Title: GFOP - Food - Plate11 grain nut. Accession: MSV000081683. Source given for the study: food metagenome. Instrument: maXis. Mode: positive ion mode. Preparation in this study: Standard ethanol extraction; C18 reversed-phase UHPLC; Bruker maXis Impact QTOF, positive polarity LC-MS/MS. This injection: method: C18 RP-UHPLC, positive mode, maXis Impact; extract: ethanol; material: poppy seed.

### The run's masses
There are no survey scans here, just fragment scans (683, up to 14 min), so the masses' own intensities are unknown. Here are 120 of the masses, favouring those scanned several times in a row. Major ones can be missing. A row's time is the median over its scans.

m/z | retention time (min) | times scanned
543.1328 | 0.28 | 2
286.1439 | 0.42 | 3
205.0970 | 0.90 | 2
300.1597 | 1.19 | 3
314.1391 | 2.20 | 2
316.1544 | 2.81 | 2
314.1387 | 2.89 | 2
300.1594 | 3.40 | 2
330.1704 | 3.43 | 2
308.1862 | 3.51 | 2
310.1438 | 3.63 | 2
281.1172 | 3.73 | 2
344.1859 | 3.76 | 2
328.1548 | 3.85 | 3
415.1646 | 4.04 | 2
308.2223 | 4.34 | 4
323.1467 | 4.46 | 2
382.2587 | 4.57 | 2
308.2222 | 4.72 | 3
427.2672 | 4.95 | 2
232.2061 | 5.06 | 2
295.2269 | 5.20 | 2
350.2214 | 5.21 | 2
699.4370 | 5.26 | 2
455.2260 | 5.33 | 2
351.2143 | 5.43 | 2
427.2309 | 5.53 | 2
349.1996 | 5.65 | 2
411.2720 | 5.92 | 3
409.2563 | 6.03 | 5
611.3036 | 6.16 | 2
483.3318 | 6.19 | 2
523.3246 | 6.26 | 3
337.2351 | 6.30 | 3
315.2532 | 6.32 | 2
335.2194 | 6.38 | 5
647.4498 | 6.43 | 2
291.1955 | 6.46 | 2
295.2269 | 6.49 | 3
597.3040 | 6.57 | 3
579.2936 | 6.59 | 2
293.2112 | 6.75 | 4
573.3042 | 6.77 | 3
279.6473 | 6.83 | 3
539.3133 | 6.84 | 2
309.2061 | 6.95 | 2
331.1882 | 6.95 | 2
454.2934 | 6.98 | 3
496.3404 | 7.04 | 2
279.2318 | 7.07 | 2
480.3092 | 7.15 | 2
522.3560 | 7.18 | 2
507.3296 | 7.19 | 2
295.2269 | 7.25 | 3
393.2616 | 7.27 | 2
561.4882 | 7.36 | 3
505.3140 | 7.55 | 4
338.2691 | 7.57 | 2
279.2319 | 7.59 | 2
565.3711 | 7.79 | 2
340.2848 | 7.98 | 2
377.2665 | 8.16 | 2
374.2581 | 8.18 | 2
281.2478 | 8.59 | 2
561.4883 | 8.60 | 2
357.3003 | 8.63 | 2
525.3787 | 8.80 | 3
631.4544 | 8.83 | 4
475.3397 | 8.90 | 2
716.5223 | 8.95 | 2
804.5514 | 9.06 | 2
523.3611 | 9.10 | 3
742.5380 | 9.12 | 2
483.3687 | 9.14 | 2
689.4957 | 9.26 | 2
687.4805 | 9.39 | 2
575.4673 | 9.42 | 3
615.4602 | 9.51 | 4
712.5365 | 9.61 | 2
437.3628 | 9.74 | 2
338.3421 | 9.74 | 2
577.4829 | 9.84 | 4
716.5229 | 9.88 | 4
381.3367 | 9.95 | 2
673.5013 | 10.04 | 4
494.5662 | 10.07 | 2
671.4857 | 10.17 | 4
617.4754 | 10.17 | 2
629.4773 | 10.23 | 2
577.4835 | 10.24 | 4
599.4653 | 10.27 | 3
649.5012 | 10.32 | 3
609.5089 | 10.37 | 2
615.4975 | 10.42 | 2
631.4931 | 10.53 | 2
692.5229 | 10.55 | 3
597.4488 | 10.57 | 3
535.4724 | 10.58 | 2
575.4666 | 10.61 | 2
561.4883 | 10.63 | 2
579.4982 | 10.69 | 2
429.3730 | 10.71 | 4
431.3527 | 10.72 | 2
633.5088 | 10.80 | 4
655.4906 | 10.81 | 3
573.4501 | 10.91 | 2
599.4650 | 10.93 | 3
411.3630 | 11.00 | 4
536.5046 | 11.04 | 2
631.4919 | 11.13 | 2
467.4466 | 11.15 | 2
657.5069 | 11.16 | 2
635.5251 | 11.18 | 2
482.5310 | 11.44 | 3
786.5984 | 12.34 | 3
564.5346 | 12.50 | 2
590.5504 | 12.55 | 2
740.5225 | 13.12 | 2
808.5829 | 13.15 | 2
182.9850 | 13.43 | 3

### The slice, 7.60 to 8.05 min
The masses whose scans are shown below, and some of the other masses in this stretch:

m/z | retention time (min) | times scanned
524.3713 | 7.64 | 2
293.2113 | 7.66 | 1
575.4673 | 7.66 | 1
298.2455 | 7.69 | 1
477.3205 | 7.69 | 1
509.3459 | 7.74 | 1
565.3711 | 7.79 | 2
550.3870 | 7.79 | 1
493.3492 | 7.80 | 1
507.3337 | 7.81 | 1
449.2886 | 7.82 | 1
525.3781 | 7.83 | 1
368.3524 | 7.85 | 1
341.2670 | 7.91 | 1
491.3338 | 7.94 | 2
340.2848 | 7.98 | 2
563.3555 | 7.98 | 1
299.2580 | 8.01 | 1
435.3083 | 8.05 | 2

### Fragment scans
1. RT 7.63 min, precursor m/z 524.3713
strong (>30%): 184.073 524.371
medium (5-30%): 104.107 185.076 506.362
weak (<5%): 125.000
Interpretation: [M+H]+ of LPC 18:0, C26H54NO7P (rule-based lipid annotation).
Peaks:
  524.371 C26H55NO7P+ (precursor)
  506.362 C26H53NO6P+ loss of H2O
  184.073 C5H15NO4P+
  125.000 C2H6O4P+
  104.107 C5H14NO+

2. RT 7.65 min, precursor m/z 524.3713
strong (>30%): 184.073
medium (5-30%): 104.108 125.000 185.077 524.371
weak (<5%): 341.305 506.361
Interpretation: LPC 18:0, C26H54NO7P, [M+H]+; lysophosphatidylcholine by its class-specific fragments.
Peaks:
  524.371 C26H55NO7P+ (precursor)
  506.361 C26H53NO6P+ loss of H2O
  184.073 C5H15NO4P+
  125.000 C2H6O4P+
  104.108 C5H14NO+

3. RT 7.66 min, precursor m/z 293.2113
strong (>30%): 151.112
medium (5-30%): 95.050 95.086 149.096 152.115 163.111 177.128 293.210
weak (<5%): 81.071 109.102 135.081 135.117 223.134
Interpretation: Composition C18H29O3+; not identified further.
Peaks:
  293.210 C18H29O3+ (precursor)
  223.134 C13H19O3+ loss of C5H10
  177.128 C12H17O+ loss of C6H12O2
  151.112 C10H15O+ loss of C8H14O2
  149.096 C10H13O+ loss of C8H16O2
  135.117 C10H15+ loss of C8H14O3
  135.081 C9H11O+ loss of C9H18O2
  109.102 C8H13+ loss of C10H16O3
  95.086 C7H11+ loss of C11H18O3
  95.050 C6H7O+ loss of C12H22O2

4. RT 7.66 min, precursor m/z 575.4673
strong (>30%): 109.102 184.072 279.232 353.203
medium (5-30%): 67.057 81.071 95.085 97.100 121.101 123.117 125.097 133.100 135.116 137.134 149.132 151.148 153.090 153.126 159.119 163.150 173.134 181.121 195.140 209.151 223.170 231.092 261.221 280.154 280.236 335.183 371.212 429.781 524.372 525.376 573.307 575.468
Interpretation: Small ions: 151.148 C11H19+, 125.097 C8H13O+, 123.117 C9H15+, 109.102 C8H13+, 81.071 C6H9+.

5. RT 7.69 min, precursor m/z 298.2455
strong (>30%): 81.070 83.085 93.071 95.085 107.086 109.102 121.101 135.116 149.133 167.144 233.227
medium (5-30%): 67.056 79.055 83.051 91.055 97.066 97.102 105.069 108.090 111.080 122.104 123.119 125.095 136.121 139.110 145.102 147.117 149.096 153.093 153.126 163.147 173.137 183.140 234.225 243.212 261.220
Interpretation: Ion formula probably C18H33O3+. What was isolated is the M+1 isotope of that ion.

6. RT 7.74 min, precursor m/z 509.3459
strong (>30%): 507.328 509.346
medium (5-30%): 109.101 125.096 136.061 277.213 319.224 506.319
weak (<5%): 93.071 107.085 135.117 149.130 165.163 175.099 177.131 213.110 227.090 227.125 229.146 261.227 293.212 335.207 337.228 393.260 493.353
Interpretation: Small ions: 135.117 C10H15+, 125.096 C8H13O+, 107.085 C8H11+.

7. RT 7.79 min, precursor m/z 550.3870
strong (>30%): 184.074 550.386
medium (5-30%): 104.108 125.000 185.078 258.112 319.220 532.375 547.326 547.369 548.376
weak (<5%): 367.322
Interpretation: LPC 20:1, C28H56NO7P, [M+H]+; lysophosphatidylcholine by its class-specific fragments.
Peaks:
  550.386 C28H57NO7P+ (precursor)
  367.322 C23H43O3+ loss of C5H14NO4P
  184.074 C5H15NO4P+
  125.000 C2H6O4P+
  104.108 C5H14NO+

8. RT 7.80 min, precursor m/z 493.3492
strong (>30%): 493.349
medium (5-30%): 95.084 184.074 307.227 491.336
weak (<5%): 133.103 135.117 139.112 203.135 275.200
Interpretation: Small ions: 139.112 C9H15O+, 135.117 C10H15+.

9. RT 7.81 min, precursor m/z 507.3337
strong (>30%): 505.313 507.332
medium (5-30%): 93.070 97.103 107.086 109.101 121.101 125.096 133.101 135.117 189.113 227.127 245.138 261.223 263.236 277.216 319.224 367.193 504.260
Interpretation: Small ions: 135.117 C10H15+, 133.101 C10H13+, 125.096 C8H13O+, 121.101 C9H13+, 109.101 C8H13+, 107.086 C8H11+, 93.070 C7H9+.

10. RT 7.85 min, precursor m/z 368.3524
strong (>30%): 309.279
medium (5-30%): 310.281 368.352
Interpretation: Ion C23H46NO2+, likely [M]+ of C23H46NO2; structure open.
Peaks:
  368.352 C23H46NO2+ (precursor)
  309.279 C20H37O2+ loss of C3H9N

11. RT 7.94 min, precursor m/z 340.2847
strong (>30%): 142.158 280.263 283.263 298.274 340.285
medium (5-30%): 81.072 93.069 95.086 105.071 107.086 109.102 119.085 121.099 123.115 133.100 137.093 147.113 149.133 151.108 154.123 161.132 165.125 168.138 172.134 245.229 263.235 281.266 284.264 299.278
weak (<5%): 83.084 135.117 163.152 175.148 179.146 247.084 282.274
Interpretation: Ion C20H38NO3+, likely [M+H]+ of C20H37NO3; structure open. A better scan would help confirm this.
Peaks:
  340.285 C20H38NO3+ (precursor)
  298.274 C18H36NO2+ loss of C2H2O
  283.263 C18H35O2+ loss of C2H3NO
  175.148 C13H19+
  172.134 C9H18NO2+ loss of C11H20O
  161.132 C12H17+
  154.123 C9H16NO+ loss of C11H22O2
  149.133 C11H17+ loss of C9H21NO3
  135.117 C10H15+
  119.085 C9H11+
  109.102 C8H13+
  107.086 C8H11+
  95.086 C7H11+

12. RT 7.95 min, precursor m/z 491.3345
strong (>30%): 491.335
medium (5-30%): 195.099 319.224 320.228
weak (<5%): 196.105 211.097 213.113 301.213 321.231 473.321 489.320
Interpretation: Unknown.

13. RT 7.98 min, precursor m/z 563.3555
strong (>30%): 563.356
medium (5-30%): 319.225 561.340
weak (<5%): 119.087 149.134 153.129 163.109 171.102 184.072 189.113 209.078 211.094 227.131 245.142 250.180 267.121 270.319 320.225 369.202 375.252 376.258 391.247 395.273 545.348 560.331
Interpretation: Ion formula probably C30H52NaO8+.

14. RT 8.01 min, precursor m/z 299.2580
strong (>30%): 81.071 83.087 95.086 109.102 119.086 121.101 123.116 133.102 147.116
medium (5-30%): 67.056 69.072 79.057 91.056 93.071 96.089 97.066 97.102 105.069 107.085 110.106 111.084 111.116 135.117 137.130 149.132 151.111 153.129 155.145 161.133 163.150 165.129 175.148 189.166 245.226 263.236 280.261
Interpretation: A weak lead: FA 18:1;O, C18H34O3, [M+H]+.
Peaks:
  161.133 C12H17+
  153.129 C10H17O+ loss of C8H18O2
  151.111 C10H15O+
  149.132 C11H17+
  147.116 C11H15+
  135.117 C10H15+
  133.102 C10H13+
  121.101 C9H13+
  119.086 C9H11+
  111.116 C8H15+ loss of C10H20O3
  109.102 C8H13+ loss of C10H22O3
  107.085 C8H11+
  97.102 C7H13+
  97.066 C6H9O+
  95.086 C7H11+
  93.071 C7H9+
  81.071 C6H9+

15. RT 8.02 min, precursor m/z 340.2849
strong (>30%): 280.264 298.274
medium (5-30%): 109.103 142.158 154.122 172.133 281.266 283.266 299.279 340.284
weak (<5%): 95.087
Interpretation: Composition C20H38NO3+; not identified further. A better scan would help confirm this.
Peaks:
  340.284 C20H38NO3+ (precursor)
  298.274 C18H36NO2+ loss of C2H2O
  280.264 C18H34NO+ loss of C2H4O2
  154.122 C9H16NO+ loss of C11H22O2
  95.087 C7H11+

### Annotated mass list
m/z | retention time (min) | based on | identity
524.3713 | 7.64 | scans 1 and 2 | LPC 18:0, C26H54NO7P [M+H]+
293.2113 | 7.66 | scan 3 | C18H29O3+
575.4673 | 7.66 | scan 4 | unassigned
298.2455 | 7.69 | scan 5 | perhaps an isotope peak of C18H33O3+
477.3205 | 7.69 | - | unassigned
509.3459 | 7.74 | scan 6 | unassigned
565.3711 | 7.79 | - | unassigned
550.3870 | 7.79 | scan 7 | LPC 20:1, C28H56NO7P [M+H]+
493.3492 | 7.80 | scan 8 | unassigned
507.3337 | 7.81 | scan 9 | unassigned
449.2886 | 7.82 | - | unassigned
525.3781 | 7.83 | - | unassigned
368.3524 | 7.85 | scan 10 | probably C23H46NO2 [M]+
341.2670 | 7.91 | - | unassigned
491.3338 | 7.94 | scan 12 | unassigned
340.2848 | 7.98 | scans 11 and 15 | probably C20H37NO3 [M+H]+
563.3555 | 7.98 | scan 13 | tentatively C30H52NaO8+
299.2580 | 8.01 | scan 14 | tentatively FA 18:1;O, C18H34O3 [M+H]+
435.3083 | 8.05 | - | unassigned